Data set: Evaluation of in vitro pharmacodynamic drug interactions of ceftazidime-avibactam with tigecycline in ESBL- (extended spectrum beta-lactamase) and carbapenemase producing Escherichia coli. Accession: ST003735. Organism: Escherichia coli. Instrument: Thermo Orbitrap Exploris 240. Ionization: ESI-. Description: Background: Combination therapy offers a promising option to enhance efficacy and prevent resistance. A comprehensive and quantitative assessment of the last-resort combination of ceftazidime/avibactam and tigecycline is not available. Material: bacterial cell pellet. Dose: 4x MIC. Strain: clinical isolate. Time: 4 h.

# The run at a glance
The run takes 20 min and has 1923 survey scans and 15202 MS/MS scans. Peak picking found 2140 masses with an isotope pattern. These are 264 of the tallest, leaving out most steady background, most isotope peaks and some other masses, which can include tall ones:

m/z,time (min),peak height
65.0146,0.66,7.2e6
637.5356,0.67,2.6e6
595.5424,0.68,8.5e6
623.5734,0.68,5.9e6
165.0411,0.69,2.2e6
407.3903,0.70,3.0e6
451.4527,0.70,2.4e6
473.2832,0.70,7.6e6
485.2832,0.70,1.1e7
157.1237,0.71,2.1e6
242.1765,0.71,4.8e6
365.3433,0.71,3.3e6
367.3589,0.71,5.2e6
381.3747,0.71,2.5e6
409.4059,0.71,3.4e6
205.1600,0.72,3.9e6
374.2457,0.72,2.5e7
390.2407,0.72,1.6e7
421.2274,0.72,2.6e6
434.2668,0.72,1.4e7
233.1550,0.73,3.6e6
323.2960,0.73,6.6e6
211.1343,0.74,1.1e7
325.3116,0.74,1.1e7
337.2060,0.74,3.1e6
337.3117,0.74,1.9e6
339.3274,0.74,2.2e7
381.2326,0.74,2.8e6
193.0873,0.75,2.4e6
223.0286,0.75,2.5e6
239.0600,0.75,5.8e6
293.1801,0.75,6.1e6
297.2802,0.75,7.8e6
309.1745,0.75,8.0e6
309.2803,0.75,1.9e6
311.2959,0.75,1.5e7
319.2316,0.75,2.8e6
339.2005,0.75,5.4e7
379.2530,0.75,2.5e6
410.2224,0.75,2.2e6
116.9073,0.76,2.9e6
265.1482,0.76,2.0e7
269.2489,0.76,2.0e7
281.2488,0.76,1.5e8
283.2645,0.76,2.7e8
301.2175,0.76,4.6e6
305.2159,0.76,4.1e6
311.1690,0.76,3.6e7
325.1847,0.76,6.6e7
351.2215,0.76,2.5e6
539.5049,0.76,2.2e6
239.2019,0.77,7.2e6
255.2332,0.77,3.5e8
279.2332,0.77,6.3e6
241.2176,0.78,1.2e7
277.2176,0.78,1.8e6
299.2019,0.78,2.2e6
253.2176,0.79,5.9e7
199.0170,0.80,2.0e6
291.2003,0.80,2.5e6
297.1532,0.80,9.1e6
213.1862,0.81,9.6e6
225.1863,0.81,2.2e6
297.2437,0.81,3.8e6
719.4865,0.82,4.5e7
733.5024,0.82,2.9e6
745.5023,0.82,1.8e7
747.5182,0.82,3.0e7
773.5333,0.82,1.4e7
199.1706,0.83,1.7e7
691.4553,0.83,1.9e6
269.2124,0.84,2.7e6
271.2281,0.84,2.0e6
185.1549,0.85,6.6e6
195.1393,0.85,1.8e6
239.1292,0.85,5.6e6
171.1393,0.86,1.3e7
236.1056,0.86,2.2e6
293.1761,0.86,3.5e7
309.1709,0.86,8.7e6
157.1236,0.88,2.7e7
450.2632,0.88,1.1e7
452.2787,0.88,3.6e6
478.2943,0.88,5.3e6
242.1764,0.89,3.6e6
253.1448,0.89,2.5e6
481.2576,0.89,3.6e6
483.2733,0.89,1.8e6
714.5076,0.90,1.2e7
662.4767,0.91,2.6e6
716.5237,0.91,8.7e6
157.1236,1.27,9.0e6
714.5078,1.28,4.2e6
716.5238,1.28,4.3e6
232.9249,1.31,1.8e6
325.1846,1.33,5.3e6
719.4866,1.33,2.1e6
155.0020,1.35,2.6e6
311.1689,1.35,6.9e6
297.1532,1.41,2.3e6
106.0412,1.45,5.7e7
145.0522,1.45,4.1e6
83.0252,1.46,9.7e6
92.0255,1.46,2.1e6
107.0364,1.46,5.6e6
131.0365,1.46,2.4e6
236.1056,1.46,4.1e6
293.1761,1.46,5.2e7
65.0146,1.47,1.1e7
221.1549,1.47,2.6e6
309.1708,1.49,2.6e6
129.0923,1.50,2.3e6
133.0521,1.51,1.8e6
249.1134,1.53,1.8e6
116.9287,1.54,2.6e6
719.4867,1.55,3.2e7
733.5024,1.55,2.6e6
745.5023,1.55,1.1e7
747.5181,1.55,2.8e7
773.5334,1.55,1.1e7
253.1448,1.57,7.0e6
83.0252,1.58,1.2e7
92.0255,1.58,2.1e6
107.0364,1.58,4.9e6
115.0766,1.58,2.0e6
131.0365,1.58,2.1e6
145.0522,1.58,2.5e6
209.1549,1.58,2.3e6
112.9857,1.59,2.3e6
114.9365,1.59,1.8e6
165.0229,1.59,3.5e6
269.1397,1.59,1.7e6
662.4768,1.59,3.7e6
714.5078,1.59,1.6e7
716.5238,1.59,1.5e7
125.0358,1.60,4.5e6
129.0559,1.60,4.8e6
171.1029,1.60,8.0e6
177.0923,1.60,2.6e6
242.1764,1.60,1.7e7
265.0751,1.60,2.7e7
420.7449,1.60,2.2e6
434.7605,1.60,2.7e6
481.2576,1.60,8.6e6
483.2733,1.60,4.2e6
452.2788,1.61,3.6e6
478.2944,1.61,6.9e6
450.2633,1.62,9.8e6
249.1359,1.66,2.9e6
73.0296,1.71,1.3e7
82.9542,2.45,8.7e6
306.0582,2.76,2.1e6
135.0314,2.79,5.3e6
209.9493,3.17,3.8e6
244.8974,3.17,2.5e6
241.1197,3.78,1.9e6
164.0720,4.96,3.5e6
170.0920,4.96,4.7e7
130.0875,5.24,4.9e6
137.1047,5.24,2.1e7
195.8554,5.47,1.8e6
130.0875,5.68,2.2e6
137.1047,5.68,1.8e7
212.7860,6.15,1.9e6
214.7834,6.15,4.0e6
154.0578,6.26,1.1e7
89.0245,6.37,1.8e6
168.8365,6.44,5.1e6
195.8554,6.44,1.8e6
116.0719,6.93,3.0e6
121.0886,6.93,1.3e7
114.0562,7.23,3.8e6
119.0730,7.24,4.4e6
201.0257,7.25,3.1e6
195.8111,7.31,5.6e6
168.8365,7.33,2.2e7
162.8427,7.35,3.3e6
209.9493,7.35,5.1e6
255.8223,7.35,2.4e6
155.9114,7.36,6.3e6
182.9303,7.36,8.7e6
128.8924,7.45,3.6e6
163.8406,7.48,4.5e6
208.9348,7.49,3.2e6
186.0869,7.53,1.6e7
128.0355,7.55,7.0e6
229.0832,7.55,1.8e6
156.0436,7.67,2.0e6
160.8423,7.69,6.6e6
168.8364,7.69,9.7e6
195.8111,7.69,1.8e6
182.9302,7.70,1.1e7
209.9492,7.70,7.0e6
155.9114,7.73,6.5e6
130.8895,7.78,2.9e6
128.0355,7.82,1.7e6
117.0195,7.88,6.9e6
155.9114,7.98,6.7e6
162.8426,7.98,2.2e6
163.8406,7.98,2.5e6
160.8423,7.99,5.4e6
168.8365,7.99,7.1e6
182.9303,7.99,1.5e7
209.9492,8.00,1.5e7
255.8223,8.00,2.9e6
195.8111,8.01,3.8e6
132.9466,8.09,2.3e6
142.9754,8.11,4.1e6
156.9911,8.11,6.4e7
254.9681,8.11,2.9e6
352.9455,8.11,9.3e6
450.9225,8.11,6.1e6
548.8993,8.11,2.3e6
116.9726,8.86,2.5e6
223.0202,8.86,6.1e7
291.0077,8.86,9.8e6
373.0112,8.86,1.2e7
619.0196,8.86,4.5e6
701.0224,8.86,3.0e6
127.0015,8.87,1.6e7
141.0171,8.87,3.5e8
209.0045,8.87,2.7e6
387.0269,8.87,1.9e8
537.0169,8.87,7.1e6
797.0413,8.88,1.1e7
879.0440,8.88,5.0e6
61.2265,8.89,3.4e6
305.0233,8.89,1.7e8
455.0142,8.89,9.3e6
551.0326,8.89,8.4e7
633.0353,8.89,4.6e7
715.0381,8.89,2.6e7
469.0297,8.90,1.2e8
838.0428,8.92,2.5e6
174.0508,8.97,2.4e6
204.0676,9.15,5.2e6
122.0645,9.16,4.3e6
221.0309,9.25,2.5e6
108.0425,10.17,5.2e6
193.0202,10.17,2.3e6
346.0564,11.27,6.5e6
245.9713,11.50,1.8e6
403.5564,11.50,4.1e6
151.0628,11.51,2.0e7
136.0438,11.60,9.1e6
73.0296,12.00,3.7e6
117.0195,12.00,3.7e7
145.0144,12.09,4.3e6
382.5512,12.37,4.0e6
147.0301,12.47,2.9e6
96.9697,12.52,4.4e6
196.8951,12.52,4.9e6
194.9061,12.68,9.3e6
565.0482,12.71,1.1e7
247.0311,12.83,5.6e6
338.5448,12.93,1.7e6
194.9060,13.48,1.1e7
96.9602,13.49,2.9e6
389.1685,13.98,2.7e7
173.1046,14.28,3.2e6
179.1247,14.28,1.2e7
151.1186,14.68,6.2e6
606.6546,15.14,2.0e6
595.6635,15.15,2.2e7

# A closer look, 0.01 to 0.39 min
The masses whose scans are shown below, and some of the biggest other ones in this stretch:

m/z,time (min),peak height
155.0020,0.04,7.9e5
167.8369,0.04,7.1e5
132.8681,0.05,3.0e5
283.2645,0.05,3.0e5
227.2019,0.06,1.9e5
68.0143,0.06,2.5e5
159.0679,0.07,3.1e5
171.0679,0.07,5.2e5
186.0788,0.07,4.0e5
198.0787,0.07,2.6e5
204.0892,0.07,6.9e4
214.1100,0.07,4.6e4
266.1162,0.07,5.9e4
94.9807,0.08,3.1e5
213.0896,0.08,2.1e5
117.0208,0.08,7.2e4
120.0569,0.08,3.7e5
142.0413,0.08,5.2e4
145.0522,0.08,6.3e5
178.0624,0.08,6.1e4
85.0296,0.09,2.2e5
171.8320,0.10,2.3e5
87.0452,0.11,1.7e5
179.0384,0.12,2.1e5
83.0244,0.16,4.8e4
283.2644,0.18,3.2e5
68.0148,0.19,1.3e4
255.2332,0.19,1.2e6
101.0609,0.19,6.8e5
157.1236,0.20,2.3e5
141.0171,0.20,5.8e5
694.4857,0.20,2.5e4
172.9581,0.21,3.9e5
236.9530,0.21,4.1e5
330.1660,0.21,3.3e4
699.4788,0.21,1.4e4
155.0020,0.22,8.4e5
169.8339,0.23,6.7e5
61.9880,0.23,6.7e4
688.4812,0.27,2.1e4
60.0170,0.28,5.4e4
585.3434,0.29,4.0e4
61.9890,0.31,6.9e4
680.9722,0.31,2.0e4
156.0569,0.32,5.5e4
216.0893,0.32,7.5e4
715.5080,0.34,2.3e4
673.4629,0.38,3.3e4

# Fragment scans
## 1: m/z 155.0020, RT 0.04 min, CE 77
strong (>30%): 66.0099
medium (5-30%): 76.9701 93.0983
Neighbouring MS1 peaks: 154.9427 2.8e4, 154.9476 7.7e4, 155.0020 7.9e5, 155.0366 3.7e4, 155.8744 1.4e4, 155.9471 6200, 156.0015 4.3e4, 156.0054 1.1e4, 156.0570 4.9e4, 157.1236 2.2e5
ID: Tentative composition C3H7O5S-. A better scan would help confirm this.

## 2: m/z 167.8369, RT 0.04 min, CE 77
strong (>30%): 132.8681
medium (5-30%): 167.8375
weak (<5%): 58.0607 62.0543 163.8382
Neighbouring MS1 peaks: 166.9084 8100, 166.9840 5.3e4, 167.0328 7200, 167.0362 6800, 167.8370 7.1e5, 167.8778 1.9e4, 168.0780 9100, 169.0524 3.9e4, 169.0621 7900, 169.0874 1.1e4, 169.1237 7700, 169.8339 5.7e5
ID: Reads as inorganic or metal-containing ion.

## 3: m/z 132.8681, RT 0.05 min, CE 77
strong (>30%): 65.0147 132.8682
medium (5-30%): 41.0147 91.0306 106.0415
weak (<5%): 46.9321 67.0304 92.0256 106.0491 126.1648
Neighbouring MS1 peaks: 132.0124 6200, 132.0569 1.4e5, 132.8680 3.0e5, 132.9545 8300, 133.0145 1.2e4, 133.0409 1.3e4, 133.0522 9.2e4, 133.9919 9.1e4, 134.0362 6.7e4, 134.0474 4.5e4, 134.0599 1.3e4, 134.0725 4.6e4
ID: No formula scored well. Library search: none.

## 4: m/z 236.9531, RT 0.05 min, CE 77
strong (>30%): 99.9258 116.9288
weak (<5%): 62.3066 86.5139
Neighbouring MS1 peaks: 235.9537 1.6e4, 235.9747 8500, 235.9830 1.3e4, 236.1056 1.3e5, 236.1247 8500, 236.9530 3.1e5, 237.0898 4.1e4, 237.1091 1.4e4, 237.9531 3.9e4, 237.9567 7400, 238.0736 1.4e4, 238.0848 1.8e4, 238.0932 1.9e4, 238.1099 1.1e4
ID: Reads as inorganic or metal-containing ion. A better scan would help confirm this.

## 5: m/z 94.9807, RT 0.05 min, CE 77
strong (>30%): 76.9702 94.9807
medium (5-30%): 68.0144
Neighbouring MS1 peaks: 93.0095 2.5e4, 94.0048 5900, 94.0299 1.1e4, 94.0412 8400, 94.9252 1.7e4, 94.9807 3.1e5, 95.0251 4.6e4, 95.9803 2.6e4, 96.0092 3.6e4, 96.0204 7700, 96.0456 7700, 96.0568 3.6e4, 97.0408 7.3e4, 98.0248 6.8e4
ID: Composition CH3O3S-; not identified further. A better scan would help confirm this.
Peaks:
  m/z 76.9702 CHO2S-
  m/z 94.9807 CH3O3S- precursor
Structure candidates for CH4O3S [M-H]-, most likely first:
  Methanesulfonic acid, CS(=O)(=O)O, p=0.22
  C=S(=O)(O)O, p=0.05
  hydroxymethanesulfinic acid, O=S(O)CO, p=0.03
  not listed, p=0.70

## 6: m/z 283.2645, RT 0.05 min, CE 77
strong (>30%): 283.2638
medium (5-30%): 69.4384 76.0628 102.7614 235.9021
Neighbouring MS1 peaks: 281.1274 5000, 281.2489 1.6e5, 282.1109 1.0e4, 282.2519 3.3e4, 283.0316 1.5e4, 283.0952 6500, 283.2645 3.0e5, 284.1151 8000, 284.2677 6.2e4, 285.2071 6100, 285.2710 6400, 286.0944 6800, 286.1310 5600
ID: Composition C18H35O2-; not identified further. A better scan would help confirm this.

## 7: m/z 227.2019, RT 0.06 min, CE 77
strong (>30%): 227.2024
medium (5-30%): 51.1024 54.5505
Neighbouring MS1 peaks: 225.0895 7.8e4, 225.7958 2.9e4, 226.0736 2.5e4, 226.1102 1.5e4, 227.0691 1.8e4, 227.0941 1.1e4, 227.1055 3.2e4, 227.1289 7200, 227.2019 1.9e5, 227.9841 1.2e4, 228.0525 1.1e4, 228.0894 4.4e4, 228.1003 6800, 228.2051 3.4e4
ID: Composition C14H27O2-; not identified further. A better scan would help confirm this.

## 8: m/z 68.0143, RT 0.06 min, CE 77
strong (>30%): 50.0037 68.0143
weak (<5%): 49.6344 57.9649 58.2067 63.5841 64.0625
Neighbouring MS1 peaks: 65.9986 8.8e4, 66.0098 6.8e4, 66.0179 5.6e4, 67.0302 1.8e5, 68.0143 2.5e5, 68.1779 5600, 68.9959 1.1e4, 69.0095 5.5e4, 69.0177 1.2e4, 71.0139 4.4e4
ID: C3H2NO-; most likely C3H3NO as [M-H]-. No structure assigned.
Peaks:
  m/z 50.0037 C3N-
  m/z 68.0143 C3H2NO- precursor
Structure candidates for C3H3NO [M-H]-, most likely first:
  2-aminocycloprop-2-en-1-one, Nc1cc1=O, p=0.07
  Propiolamide, C#CC(N)=O, p=0.06
  2-hydroxyprop-2-enenitrile, C=C(O)C#N, p=0.04
  not listed, p=0.83

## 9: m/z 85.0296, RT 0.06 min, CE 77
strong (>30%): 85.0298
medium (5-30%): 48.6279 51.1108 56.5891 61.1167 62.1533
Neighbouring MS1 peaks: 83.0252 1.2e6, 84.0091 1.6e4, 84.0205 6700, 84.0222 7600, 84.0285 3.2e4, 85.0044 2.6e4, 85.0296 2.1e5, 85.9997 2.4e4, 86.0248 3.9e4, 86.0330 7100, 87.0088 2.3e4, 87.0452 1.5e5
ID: Tentative composition C4H5O2-. A better scan would help confirm this. Much of the strong signal is not assigned to this ion.

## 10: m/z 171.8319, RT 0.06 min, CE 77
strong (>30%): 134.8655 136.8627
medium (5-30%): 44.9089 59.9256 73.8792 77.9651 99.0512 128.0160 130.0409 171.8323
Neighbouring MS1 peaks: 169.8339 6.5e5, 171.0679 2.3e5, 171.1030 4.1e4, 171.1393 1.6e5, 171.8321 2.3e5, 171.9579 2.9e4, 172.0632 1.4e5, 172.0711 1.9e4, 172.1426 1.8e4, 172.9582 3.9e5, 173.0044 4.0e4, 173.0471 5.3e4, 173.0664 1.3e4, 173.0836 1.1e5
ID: Reads as inorganic or metal-containing ion. A better scan would help confirm this.

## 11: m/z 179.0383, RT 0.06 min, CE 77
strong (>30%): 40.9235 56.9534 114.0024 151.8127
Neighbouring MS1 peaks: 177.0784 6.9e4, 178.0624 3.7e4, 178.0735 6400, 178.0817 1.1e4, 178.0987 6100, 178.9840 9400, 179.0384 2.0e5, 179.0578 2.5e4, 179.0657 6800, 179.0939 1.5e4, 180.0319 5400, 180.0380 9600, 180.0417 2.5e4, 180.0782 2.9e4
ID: Reads as inorganic or metal-containing ion.

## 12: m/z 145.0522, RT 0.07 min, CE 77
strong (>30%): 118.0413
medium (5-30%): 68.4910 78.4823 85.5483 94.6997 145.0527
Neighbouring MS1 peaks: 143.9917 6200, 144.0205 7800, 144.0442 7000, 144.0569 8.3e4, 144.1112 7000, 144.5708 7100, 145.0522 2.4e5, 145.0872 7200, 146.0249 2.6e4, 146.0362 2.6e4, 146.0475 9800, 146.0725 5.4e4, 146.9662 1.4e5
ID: C7H5N4-; most likely C7H6N4 as [M-H]-. No structure assigned. A better scan would help confirm this.
Peaks:
  m/z 118.0413 C6H4N3-
  m/z 145.0527 C7H5N4- precursor

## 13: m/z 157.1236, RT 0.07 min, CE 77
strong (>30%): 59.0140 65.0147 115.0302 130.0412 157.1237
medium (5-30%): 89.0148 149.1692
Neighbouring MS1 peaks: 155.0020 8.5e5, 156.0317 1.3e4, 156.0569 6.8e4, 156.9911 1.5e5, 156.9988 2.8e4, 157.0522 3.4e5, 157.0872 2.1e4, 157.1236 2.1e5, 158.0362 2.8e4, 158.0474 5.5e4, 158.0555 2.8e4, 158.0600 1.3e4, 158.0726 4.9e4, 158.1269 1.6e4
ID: C9H17O2-; most likely C9H18O2 as [M-H]-. No structure assigned. Much of the strong signal is not assigned to this ion. The spectrum may be mixed.

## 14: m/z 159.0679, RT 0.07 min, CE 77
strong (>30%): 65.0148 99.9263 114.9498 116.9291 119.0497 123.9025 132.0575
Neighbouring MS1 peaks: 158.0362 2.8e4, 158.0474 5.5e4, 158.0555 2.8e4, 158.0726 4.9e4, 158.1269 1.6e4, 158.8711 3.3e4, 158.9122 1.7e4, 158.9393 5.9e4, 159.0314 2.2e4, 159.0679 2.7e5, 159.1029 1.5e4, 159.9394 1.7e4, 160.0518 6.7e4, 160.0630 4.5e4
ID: Composition C8H7N4-; not identified further. A better scan would help confirm this. Much of the strong signal is not assigned to this ion.

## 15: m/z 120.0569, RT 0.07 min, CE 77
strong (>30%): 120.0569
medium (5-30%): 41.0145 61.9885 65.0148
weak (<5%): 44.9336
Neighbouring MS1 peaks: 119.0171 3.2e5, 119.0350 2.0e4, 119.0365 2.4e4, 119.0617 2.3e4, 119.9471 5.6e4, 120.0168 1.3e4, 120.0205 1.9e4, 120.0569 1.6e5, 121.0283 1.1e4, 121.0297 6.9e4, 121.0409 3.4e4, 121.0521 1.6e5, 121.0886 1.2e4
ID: Composition C6H6N3-; not identified further.

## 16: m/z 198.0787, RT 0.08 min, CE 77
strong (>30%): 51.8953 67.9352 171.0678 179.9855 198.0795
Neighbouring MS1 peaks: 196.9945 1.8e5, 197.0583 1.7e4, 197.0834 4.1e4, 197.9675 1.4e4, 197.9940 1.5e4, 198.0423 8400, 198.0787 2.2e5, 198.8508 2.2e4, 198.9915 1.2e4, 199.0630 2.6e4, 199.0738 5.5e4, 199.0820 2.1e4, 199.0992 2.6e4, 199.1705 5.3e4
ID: Composition C10H8N5-; not identified further. A better scan would help confirm this. Much of the strong signal is not assigned to this ion.

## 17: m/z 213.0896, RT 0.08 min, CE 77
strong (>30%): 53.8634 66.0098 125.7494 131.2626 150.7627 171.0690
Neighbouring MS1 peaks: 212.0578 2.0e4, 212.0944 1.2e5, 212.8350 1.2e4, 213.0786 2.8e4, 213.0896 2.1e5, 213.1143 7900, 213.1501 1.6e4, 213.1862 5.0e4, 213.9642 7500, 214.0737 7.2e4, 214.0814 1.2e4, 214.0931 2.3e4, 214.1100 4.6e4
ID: Composition C10H9N6-; not identified further. A better scan would help confirm this.

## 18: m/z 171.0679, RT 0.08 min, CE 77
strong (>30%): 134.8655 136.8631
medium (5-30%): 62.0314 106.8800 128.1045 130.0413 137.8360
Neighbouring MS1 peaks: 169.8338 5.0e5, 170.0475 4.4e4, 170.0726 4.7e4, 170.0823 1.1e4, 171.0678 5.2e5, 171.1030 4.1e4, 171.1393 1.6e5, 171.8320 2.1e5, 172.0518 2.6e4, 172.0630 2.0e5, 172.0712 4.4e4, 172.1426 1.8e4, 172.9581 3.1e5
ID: Composition C9H7N4-; not identified further. A better scan would help confirm this. Much of the strong signal is not assigned to this ion.

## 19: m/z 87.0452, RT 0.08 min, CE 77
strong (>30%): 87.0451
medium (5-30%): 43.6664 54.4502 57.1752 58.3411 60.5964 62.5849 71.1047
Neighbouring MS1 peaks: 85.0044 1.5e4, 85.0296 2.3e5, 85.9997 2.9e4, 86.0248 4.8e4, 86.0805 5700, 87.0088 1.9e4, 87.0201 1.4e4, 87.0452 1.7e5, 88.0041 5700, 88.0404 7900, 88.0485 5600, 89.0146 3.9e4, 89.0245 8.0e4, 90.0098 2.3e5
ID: Tentative composition C4H7O2-. A better scan would help confirm this. Much of the strong signal is not assigned to this ion.

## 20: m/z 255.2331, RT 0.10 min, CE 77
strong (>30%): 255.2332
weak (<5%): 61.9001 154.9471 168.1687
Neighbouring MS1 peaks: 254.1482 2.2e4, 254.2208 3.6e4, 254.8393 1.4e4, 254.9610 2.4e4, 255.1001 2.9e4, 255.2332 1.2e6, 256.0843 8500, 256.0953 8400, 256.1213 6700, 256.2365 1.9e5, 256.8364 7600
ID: Composition C16H31O2-; not identified further.

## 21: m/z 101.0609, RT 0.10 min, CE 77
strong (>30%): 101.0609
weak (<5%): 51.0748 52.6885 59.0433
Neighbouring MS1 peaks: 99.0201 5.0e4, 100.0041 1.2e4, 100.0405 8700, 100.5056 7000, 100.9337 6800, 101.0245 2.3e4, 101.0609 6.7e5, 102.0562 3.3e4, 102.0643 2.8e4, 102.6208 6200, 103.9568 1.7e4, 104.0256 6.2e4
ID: Composition C5H9O2-; not identified further. A better scan would help confirm this.

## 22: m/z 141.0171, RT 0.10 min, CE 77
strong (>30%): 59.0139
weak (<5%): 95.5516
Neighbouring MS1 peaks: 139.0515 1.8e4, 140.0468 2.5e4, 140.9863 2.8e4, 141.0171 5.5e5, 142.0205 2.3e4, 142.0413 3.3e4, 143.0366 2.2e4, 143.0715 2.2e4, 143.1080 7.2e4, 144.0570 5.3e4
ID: Tentative composition C4H6NaO4-. This ion alone may not settle the call.
Peaks:
  m/z 59.0139 C2H3O2-

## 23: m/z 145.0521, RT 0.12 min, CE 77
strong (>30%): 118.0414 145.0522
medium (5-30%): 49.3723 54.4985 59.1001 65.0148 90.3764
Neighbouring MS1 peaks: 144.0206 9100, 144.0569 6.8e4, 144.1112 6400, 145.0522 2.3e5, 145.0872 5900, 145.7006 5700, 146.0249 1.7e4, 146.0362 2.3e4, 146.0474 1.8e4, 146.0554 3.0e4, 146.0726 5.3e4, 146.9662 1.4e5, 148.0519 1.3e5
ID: C7H5N4-; most likely C7H6N4 as [M-H]-. No structure assigned.
Peaks:
  m/z 65.0148 C3HN2-
  m/z 118.0414 C6H4N3-
  m/z 145.0522 C7H5N4- precursor

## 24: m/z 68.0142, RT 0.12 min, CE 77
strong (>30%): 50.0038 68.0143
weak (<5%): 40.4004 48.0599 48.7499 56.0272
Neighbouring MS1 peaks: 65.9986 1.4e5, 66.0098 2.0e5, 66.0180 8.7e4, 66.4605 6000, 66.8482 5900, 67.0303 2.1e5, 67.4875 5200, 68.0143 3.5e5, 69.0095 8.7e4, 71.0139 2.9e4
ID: C3H2NO-; most likely C3H3NO as [M-H]-. No structure assigned.
Peaks:
  m/z 50.0038 C3N-
  m/z 68.0143 C3H2NO- precursor
Structure candidates for C3H3NO [M-H]-, most likely first:
  2-aminocycloprop-2-en-1-one, Nc1cc1=O, p=0.07
  Propiolamide, C#CC(N)=O, p=0.05
  2-hydroxyprop-2-enenitrile, C=C(O)C#N, p=0.04
  not listed, p=0.84

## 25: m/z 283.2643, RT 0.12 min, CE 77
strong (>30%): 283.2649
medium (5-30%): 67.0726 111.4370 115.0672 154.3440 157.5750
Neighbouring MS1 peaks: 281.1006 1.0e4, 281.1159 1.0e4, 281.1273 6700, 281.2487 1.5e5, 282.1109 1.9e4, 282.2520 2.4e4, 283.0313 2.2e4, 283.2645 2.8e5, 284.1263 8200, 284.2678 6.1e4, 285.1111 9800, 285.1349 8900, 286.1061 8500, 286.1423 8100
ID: Composition C18H35O2-; not identified further. A better scan would help confirm this.

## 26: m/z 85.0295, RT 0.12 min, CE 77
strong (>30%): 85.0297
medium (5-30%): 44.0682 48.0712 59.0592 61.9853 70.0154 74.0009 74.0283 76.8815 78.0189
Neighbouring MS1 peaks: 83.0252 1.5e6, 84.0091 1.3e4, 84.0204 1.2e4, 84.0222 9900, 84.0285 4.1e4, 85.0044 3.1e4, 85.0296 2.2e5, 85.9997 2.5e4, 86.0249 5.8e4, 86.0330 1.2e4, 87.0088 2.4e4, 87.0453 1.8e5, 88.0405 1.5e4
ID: Tentative composition C4H5O2-. Much of the strong signal is not assigned to this ion.

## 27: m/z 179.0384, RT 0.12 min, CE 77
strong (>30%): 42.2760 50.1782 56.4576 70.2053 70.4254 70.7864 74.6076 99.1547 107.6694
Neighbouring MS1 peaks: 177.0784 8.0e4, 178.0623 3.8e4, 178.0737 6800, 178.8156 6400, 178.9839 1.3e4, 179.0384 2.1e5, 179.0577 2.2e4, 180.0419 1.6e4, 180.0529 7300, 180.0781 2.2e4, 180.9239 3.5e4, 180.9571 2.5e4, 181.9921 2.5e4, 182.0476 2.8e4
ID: Tentative composition C6H11O4S-. A better scan would help confirm this. Much of the strong signal is not assigned to this ion.

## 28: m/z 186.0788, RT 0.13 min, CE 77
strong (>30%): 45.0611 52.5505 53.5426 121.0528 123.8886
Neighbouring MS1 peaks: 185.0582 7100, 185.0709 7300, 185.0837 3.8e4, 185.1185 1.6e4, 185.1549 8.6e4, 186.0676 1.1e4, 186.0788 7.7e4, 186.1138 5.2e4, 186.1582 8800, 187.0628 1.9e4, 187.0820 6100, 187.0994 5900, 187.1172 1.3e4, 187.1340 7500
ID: Tentative composition C9H8N5-. Much of the strong signal is not assigned to this ion.

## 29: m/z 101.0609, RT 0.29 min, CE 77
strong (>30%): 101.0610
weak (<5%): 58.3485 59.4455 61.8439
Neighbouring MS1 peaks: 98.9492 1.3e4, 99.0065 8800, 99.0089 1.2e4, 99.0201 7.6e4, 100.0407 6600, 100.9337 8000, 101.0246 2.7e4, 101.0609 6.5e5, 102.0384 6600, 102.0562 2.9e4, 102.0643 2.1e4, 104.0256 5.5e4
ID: Composition C5H9O2-; not identified further. A better scan would help confirm this.

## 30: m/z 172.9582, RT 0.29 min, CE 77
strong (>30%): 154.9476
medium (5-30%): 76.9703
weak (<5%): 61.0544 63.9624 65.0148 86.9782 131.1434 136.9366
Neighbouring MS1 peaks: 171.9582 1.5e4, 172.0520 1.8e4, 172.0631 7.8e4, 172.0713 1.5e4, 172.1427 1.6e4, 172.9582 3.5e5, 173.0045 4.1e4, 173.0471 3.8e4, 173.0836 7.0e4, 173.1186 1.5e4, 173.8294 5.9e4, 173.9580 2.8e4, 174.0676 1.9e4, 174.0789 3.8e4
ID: Composition C2H5O5S2-; not identified further. A better scan would help confirm this.
Peaks:
  m/z 76.9703 CHO2S-
  m/z 136.9366 C2HO3S2-
  m/z 154.9476 C2H3O4S2-

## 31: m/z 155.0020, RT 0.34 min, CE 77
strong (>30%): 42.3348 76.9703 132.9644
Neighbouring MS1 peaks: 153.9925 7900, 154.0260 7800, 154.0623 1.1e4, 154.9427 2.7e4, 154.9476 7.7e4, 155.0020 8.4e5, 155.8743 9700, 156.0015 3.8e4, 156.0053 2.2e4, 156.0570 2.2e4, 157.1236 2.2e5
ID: Tentative composition C3H7O5S-. A better scan would help confirm this.

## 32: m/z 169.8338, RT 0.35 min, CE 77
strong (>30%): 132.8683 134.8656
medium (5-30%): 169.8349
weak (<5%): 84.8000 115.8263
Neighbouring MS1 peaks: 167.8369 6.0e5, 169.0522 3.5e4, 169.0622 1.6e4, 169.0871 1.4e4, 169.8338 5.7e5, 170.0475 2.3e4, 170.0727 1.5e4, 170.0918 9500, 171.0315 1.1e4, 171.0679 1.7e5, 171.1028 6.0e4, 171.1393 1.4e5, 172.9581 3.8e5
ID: Reads as inorganic or metal-containing ion. A better scan would help confirm this.

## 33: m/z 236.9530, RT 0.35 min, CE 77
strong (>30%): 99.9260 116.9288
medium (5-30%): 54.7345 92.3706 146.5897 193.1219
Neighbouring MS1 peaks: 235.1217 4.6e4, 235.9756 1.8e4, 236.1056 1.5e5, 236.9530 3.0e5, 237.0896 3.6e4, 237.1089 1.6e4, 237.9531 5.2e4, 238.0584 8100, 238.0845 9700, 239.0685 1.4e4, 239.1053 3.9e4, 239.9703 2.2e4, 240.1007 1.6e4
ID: Reads as inorganic or metal-containing ion. A better scan would help confirm this.

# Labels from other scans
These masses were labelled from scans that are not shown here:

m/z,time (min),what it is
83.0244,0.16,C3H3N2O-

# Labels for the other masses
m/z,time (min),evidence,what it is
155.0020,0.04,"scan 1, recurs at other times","tentatively C3H7O5S- (perhaps background, or a peak's tail)"
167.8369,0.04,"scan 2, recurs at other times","probably an inorganic or metal-containing ion (perhaps background, or a peak's tail)"
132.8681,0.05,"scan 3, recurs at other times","unassigned (perhaps background, or a peak's tail)"
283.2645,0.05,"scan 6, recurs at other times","probably C18H35O2- (perhaps background, or a peak's tail)"
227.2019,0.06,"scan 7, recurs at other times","probably C14H27O2- (perhaps background, or a peak's tail)"
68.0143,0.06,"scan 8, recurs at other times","probably C3H3NO [M-H]- (perhaps background, or a peak's tail)"
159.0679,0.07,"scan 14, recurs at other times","probably C8H7N4- (the spectrum may be mixed) (perhaps background, or a peak's tail)"
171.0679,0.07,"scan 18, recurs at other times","probably C9H7N4- (the spectrum may be mixed) (perhaps background, or a peak's tail)"
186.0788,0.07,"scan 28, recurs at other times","tentatively C9H8N5- (the spectrum may be mixed) (perhaps background, or a peak's tail)"
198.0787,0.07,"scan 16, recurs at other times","probably C10H8N5- (the spectrum may be mixed) (perhaps background, or a peak's tail)"
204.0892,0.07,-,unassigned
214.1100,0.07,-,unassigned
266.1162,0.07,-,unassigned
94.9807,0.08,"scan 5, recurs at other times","probably CH3O3S- (perhaps background, or a peak's tail)"
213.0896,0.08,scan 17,probably C10H9N6-
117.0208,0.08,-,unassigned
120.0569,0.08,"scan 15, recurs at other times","probably C6H6N3- (perhaps background, or a peak's tail)"
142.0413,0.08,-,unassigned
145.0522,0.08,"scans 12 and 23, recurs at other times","probably C7H6N4 [M-H]- (perhaps background, or a peak's tail)"
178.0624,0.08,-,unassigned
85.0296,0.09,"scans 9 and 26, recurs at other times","tentatively C4H5O2- (the spectrum may be mixed) (perhaps background, or a peak's tail)"
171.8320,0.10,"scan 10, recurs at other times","probably an inorganic or metal-containing ion (perhaps background, or a peak's tail)"
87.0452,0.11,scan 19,tentatively C4H7O2- (the spectrum may be mixed)
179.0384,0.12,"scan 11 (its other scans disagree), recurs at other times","probably an inorganic or metal-containing ion (perhaps background, or a peak's tail)"
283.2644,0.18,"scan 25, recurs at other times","probably C18H35O2- (perhaps background, or a peak's tail)"
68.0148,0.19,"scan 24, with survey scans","probably an isotope peak of 66.0098, and not the ion that its scan alone suggests"
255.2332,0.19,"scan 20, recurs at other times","probably C16H31O2- (perhaps background, or a peak's tail)"
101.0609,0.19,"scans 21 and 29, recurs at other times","probably C5H9O2- (perhaps background, or a peak's tail)"
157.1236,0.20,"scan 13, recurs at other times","probably C9H18O2 [M-H]- (the spectrum may be mixed) (perhaps background, or a peak's tail)"
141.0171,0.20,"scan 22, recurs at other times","tentatively C4H6NaO4- (perhaps background, or a peak's tail)"
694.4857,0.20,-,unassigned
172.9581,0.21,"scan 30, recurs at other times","probably C2H5O5S2- (perhaps background, or a peak's tail)"
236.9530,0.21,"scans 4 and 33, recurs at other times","probably an inorganic or metal-containing ion (perhaps background, or a peak's tail)"
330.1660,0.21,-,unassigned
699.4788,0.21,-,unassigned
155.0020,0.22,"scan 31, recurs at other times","tentatively C3H7O5S- (perhaps background, or a peak's tail)"
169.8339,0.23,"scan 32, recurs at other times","probably an inorganic or metal-containing ion (perhaps background, or a peak's tail)"
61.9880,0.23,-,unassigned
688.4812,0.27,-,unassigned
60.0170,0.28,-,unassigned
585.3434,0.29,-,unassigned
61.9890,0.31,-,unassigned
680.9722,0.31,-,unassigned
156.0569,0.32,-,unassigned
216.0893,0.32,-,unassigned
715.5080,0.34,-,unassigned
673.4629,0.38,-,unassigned